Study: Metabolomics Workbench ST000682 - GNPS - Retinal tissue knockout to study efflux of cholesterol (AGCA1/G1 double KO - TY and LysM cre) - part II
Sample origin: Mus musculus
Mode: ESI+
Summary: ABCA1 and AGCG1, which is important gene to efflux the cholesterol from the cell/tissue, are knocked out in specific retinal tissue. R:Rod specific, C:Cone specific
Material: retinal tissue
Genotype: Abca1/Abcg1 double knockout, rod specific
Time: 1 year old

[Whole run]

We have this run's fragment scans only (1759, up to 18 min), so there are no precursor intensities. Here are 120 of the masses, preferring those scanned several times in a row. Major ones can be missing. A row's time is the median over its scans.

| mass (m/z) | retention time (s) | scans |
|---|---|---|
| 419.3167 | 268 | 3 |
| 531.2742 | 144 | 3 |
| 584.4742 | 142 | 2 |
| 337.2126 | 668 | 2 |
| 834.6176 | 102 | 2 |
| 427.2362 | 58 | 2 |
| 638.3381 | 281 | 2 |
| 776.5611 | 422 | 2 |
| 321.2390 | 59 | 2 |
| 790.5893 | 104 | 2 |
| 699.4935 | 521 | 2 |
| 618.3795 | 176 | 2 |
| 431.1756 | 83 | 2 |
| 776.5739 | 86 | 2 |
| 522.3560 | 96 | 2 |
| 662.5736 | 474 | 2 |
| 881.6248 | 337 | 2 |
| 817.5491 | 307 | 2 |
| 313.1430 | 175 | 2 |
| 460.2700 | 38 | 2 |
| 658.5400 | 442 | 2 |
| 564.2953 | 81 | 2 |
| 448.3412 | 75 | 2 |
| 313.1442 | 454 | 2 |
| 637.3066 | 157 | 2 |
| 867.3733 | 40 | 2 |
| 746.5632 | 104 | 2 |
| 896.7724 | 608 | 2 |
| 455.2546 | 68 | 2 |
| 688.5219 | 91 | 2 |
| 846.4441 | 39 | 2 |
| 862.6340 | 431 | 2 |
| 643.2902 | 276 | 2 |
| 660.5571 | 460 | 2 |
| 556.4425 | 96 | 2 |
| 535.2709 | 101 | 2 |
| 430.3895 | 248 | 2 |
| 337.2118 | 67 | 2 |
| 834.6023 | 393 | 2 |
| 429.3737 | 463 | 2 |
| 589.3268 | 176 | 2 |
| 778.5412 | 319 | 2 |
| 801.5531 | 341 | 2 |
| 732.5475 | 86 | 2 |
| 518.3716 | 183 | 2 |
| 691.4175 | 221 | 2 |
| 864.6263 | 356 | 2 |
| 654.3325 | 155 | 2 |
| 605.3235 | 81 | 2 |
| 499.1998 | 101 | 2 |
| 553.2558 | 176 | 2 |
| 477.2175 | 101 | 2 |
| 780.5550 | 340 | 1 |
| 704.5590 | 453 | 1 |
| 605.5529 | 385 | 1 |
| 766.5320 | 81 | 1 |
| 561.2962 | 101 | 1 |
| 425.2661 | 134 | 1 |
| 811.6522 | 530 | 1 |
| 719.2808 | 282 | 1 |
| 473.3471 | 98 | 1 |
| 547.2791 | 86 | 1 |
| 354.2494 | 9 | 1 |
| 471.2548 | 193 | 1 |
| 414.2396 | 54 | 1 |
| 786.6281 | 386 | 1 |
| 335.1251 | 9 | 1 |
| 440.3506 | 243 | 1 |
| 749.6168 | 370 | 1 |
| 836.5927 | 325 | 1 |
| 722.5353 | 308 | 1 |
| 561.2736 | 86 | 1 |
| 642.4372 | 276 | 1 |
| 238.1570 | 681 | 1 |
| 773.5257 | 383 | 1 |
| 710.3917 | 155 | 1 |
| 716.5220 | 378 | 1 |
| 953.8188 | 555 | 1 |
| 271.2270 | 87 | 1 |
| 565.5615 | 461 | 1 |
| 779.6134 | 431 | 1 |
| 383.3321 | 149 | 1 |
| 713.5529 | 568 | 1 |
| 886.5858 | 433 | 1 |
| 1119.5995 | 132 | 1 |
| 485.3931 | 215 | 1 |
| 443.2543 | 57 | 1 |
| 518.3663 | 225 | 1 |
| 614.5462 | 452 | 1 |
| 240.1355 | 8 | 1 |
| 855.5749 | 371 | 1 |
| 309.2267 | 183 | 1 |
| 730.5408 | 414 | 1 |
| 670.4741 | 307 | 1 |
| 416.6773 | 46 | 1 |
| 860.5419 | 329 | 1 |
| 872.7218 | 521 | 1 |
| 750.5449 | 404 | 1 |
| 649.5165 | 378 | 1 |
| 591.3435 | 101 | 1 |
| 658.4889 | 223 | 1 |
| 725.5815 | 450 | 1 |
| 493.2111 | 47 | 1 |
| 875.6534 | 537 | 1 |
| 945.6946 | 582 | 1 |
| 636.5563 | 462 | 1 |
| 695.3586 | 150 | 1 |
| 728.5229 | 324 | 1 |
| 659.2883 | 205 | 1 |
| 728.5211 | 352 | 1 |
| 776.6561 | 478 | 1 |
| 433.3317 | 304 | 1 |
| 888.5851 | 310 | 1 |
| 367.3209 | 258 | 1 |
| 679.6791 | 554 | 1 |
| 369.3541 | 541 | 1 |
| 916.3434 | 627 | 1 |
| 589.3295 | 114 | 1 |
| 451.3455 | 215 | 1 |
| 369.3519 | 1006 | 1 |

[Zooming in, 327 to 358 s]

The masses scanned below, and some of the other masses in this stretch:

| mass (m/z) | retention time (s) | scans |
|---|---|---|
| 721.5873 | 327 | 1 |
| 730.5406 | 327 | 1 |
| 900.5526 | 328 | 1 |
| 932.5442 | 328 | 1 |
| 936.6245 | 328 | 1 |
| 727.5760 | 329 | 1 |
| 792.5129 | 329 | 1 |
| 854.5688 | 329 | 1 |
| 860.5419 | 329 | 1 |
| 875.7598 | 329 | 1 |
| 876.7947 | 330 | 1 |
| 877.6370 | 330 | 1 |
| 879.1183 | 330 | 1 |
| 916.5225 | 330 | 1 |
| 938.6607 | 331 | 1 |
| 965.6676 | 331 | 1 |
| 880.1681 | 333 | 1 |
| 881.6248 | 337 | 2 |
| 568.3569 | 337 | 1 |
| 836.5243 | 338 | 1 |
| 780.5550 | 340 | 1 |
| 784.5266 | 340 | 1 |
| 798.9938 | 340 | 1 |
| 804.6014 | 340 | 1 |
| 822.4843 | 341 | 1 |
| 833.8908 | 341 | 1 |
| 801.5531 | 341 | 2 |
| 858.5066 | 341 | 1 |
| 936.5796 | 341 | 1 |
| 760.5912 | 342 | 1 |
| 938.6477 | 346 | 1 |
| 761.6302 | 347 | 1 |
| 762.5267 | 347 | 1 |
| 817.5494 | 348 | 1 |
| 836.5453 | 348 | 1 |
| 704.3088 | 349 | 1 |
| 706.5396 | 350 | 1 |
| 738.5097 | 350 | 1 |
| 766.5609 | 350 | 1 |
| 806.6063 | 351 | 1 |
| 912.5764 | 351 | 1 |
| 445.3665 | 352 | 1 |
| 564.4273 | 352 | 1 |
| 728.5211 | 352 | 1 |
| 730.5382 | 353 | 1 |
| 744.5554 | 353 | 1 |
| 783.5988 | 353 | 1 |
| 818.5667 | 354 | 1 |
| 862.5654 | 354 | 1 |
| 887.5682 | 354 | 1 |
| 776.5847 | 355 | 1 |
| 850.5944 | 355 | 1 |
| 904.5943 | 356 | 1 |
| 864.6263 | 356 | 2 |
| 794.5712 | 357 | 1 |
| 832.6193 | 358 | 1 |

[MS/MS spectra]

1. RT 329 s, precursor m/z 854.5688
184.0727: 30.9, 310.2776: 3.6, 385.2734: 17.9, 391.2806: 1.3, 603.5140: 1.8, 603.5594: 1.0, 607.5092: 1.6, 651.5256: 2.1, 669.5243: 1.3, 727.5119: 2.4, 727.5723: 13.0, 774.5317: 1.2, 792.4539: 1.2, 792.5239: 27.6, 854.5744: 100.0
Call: Lipid: PC 42:10 (C50H80NO8P, [M+H]+).

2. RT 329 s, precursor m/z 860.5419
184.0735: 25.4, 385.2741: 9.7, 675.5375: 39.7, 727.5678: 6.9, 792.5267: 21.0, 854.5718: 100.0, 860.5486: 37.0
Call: [M+H]+ of PS 42:8, C48H78NO10P (rule-based lipid annotation).
Peak formulas, by exact mass:
- 860.5486: C48H79NO10P+ precursor
- 675.5375: C45H71O4+ loss of C3H8NO6P

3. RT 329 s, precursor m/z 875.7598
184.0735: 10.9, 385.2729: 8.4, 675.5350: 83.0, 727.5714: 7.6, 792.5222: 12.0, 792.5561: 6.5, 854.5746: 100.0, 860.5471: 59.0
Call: Best ion formula, uncertain: C50H104N2O7P+. Some main peaks are unassigned, so the spectrum may be mixed.

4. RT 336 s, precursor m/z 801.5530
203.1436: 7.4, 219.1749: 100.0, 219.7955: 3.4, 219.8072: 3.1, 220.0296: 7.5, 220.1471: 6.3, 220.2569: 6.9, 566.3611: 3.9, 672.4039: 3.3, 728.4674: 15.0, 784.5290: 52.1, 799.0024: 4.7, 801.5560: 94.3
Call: [M+NH4]+ of C48H69N3O6; best candidate, uncertain: Irganox 3114, CC(C)(C)c1cc(Cn2c(=O)n(Cc3cc(C(C)(C)C)c(O)c(C(C)(C)C)c3)c(=O)n(Cc3cc(C(C)(C)C)c(O)c(C(C)(C)C)c3)c2=O)cc(C(C)(C)C)c1O. (p = 0.66). Class: Benzene and substituted derivatives.
Possible structures for C48H69N3O6 [M+NH4]+ (probability):
- Irganox 3114, CC(C)(C)c1cc(Cn2c(=O)n(Cc3cc(C(C)(C)C)c(O)c(C(C)(C)C)c3)c(=O)n(Cc3cc(C(C)(C)C)c(O)c(C(C)(C)C)c3)c2=O)cc(C(C)(C)C)c1O, p=0.66
- not listed, p=0.34
Peak formulas, by exact mass:
- 801.5560: C48H73N4O6+ precursor
- 784.5290: C48H70N3O6+ loss of NH3
- 728.4674: C44H62N3O6+ loss of C4H11N
- 219.1749: C15H23O+
- 203.1436: C14H19O+

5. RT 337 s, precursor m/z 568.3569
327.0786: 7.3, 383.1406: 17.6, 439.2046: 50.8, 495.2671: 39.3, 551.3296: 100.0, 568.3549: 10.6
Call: C34H51NO4P+; most likely C34H47O4P as [M+NH4]+. No structure assigned. (p = 0.90).
Possible structures for C34H47O4P [M+NH4]+ (probability):
- bis(2,4-ditert-butylphenyl) phenyl phosphate, CC(C)(C)c1ccc(OP(=O)(Oc2ccccc2)Oc2ccc(C(C)(C)C)cc2C(C)(C)C)c(C(C)(C)C)c1, p=0.22
- CC(C)(C)c1ccc(OP(=O)(Oc2ccc(C(C)(C)C)cc2)Oc2ccc(C(C)(C)C)cc2C(C)(C)C)cc1 (in silico), p=0.12
- not listed, p=0.66
Peak formulas, by exact mass:
- 568.3549: C34H51NO4P+ precursor
- 551.3296: C34H48O4P+ loss of NH3
- 495.2671: C30H40O4P+ loss of C4H11N
- 439.2046: C26H32O4P+ loss of C8H19N
- 383.1406: C22H24O4P+ loss of C12H27N
- 327.0786: C18H16O4P+

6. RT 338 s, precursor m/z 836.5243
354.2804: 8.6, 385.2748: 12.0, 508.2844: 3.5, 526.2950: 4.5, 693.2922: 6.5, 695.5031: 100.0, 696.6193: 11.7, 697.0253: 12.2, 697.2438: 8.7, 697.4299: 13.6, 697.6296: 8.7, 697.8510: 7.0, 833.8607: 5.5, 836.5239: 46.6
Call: Lipid: PE 44:12 (C49H74NO8P, [M+H]+).
Peak formulas, by exact mass:
- 836.5239: C49H75NO8P+ precursor
- 385.2748: C25H37O3+
- 354.2804: C24H36NO+

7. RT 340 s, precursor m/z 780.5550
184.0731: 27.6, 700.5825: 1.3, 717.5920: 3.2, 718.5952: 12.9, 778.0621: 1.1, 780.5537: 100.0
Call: [M+H]+ of PC 36:5, C44H78NO8P (rule-based lipid annotation).
Peak formulas, by exact mass:
- 780.5537: C44H79NO8P+ precursor
- 184.0731: C5H15NO4P+

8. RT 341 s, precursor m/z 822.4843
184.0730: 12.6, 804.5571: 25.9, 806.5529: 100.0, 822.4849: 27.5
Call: Appears at about the same time as scan 4, and together they fit one molecule, C48H69N3O6, as [M+NH4]+ there and [M+K]+ here. So this ion is probably C48H69KN3O6+.

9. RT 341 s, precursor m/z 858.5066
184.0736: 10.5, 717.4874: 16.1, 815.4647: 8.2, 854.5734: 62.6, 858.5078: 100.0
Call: Appears at about the same time as scan 6, and together they fit one molecule, C49H74NO8P, as [M+H]+ there and [M+Na]+ here. So this ion is probably C49H74NNaO8P+.

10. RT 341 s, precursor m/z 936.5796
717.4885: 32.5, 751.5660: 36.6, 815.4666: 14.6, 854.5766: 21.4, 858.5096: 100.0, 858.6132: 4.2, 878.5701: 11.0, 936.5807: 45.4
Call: Probably PS 48:12, C54H82NO10P, as [M+H]+. A better scan would help confirm this. (p = 0.75).
Peak formulas, by exact mass:
- 936.5807: C54H83NO10P+ precursor
- 878.5701: C52H81NO8P+ loss of C2H2O2
- 858.5096: C51H73NO8P+
- 717.4885: C42H70O7P+

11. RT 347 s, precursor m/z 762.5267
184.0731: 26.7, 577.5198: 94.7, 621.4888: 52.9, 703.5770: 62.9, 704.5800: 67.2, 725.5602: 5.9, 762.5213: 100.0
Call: Level 3: PS 34:1 | C40H76NO10P | [M+H]+.
Peak formulas, by exact mass:
- 762.5213: C40H77NO10P+ precursor
- 621.4888: C34H70O7P+ loss of C6H7NO3
- 577.5198: C37H69O4+ loss of C3H8NO6P

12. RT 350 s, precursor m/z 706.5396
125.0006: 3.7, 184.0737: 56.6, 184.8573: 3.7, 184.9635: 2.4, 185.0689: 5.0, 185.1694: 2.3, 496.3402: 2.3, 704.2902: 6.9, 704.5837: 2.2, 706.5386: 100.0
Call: [M+H]+ of PC 30:0, C38H76NO8P (rule-based lipid annotation). Sum composition; the individual chains are not resolved.
Peak formulas, by exact mass:
- 706.5386: C38H77NO8P+ precursor
- 496.3402: C24H51NO7P+
- 184.0737: C5H15NO4P+
- 125.0006: C2H6O4P+

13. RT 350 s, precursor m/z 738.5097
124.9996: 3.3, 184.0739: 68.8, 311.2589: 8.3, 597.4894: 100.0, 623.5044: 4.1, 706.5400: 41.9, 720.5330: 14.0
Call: Ion formula C41H73NO8P+; adduct and structure open. (p = 0.97). Class: Glycerophospholipids.
Peak formulas, by exact mass:
- 597.4894: C39H65O4+ loss of C2H8NO4P
- 311.2589: C19H35O3+
- 184.0739: C5H15NO4P+

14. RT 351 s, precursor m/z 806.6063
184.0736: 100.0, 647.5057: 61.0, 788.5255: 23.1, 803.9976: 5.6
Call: Best ion formula, uncertain: C47H85NO7P+. (p = 0.81). Class: Glycerophospholipids.
Peak formulas, by exact mass:
- 184.0736: C5H15NO4P+

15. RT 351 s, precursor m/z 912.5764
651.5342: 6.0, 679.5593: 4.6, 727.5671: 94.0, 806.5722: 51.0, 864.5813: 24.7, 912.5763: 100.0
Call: PS 46:10, C52H82NO10P, [M+H]+; phosphatidylserine by its class-specific fragments.

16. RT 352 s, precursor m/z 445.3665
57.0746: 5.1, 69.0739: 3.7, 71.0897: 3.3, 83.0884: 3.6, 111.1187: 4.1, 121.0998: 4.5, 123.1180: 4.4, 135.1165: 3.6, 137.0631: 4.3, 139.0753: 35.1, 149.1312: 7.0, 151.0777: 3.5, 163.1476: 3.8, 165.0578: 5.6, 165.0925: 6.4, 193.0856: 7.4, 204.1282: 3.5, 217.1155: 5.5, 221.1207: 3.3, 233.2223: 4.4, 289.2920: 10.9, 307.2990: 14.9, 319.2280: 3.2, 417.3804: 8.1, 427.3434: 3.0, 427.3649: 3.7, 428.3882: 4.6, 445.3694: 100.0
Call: Best ion formula, uncertain: C29H49O3+. A better scan would help confirm this.

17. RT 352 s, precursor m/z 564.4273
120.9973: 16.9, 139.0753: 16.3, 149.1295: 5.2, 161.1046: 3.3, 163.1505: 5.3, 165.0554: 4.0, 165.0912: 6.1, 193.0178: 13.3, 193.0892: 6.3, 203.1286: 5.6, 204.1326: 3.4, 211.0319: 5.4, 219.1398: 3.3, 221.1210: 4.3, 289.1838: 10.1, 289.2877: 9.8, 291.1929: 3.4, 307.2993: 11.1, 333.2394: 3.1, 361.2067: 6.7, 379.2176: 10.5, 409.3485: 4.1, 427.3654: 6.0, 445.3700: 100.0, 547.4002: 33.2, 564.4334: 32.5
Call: C30H62NO6S+; most likely C30H58O6S as [M+NH4]+. No structure assigned. (p = 0.76).
Possible structures for C30H58O6S [M+NH4]+ (probability):
- Propanoic acid, 3,3'-sulfonylbis-, didodecyl ester, CCCCCCCCCCCCOC(=O)CCS(=O)(=O)CCC(=O)OCCCCCCCCCCCC, p=0.26
- not listed, p=0.74
Peak formulas, by exact mass:
- 564.4334: C30H62NO6S+ precursor
- 379.2176: C18H35O6S+ loss of C12H27N
- 307.2993: C21H39O+
- 289.1838: C15H29O3S+
- 221.1210: C10H21O3S+
- 203.1286: C10H19O4+
- 193.0892: C8H17O3S+
- 193.0178: C6H9O5S+
- 165.0912: C10H13O2+
- 165.0554: C9H9O3+
- 139.0753: C8H11O2+

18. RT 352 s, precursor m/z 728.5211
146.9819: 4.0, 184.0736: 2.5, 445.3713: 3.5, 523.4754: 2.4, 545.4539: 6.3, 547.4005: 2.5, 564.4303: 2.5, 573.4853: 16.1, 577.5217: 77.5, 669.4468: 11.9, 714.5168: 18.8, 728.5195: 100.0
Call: Comes out with scan 12, and the two masses fit one molecule, C38H76NO8P, as [M+H]+ there and [M+Na]+ here. Probably PC 30:0, C38H76NO8P, as [M+Na]+. (p = 0.78).
Peak formulas, by exact mass:
- 728.5195: C38H76NNaO8P+ precursor
- 669.4468: C35H67NaO8P+ loss of C3H9N
- 577.5217: C37H69O4+
- 573.4853: C35H66NaO4+ loss of C3H10NO4P
- 545.4539: C33H62NaO4+ loss of C5H14NO4P
- 146.9819: C2H5NaO4P+

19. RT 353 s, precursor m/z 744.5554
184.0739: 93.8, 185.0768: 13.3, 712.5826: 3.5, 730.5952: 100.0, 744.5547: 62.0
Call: Ion formula C41H79NO8P+; adduct and structure open.

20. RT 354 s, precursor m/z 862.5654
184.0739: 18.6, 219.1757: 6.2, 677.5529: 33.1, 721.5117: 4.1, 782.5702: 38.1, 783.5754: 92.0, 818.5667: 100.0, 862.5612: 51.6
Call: [M+H]+ of PS 42:7, C48H80NO10P (rule-based lipid annotation).
Peak formulas, by exact mass:
- 862.5612: C48H81NO10P+ precursor
- 219.1757: C15H23O+

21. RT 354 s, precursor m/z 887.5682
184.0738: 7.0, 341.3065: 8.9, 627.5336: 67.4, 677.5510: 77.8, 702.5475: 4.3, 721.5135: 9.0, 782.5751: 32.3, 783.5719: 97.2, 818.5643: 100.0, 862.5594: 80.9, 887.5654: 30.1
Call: Best ion formula, uncertain: C47H84O13P+. Another ion of the same compound would help confirm this.

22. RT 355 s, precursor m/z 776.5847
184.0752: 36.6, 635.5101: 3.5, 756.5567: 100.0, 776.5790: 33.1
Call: Best ion formula, uncertain: C42H83NO9P+. A better scan would help confirm this.

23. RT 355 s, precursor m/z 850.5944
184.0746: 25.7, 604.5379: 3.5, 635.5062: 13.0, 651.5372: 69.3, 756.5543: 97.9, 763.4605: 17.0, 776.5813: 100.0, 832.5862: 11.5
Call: Best ion formula, uncertain: C48H85NO9P+. A better scan would help confirm this. (p = 0.69).
Peak formulas, by exact mass:
- 832.5862: C48H83NO8P+ loss of H2O
- 756.5543: C42H79NO8P+ loss of C6H6O
- 635.5062: C42H67O4+
- 184.0746: C5H15NO4P+

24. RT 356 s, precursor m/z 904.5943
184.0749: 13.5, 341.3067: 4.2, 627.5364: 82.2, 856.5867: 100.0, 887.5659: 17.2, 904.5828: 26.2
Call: Level 3: PI 38:4 | C47H83O13P | [M+NH4]+.
Peak formulas, by exact mass:
- 904.5828: C47H87NO13P+ precursor
- 887.5659: C47H84O13P+ loss of NH3
- 627.5364: C41H71O4+
- 341.3067: C21H41O3+

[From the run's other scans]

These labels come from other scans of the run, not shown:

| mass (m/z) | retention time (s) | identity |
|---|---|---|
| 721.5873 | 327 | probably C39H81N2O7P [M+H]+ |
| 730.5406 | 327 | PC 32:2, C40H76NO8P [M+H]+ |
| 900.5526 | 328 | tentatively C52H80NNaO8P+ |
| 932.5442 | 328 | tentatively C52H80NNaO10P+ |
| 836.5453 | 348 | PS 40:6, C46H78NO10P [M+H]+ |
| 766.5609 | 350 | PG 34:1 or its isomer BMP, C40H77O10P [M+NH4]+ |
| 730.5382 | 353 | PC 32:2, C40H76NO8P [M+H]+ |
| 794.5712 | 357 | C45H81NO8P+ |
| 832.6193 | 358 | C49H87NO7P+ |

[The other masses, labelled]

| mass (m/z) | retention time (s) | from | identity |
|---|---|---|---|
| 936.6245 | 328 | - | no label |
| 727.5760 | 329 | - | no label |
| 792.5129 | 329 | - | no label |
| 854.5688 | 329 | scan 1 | PC 42:10, C50H80NO8P [M+H]+ |
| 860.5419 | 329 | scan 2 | PS 42:8, C48H78NO10P [M+H]+ |
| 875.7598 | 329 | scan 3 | tentatively C50H104N2O7P+ (the spectrum may be mixed) |
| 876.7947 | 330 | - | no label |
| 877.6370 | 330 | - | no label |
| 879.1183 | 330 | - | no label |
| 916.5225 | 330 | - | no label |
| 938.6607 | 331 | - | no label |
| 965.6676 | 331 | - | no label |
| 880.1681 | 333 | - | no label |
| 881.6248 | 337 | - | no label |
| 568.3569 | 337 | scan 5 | probably C34H47O4P [M+NH4]+ |
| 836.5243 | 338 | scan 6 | PE 44:12, C49H74NO8P [M+H]+ |
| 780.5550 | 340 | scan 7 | PC 36:5, C44H78NO8P [M+H]+ |
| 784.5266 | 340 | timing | probably [M+H]+ of the molecule that gives 801.5531 (tentatively Irganox 3114), usually a lab contaminant |
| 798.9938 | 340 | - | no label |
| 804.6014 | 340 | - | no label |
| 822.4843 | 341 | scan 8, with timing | probably [M+K]+ of the molecule that gives 801.5531 (tentatively Irganox 3114), usually a lab contaminant |
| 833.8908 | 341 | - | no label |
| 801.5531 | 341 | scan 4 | tentatively Irganox 3114, C48H69N3O6 [M+NH4]+, usually a lab contaminant |
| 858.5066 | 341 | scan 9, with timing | probably [M+Na]+ of the molecule that gives 836.5243 (PE 44:12) |
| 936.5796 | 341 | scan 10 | likely PS 48:12, C54H82NO10P [M+H]+ |
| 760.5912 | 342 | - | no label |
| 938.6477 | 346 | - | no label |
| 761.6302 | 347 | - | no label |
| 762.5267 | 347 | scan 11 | PS 34:1, C40H76NO10P [M+H]+ |
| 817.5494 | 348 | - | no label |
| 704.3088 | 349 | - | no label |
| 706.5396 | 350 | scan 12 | PC 30:0, C38H76NO8P [M+H]+ |
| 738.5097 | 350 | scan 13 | C41H73NO8P+ |
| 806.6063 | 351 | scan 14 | tentatively C47H85NO7P+ |
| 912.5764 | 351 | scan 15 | PS 46:10, C52H82NO10P [M+H]+ |
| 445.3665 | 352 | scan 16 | tentatively C29H49O3+ |
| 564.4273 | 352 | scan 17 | probably C30H58O6S [M+NH4]+ |
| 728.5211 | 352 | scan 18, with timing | probably [M+Na]+ of the molecule that gives 706.5396 (PC 30:0) |
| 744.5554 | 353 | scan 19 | probably C41H79NO8P+ |
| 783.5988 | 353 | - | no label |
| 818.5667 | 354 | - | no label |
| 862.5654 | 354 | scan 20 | PS 42:7, C48H80NO10P [M+H]+ |
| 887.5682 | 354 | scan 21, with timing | probably [M+H]+ of the molecule that gives 904.5943 (PI 38:4) |
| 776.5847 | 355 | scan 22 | tentatively C42H83NO9P+ |
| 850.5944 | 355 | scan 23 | tentatively C48H85NO9P+ |
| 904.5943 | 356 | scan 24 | PI 38:4, C47H83O13P [M+NH4]+ |
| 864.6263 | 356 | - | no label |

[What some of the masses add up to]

- At 338 s, 2 masses probably come from one molecule, PE 44:12 (C49H74NO8P): 836.5243 [M+H]+ and 858.5066 [M+Na]+.
- At 341 s, 3 masses probably come from one molecule, tentatively Irganox 3114 (C48H69N3O6), usually a lab contaminant: 801.5531 [M+NH4]+, 784.5266 [M+H]+ and 822.4843 [M+K]+.
- At 350 s, 2 masses probably come from one molecule, PC 30:0 (C38H76NO8P): 706.5396 [M+H]+ and 728.5211 [M+Na]+.
- At 356 s, 2 masses probably come from one molecule, PI 38:4 (C47H83O13P): 904.5943 [M+NH4]+ and 887.5682 [M+H]+.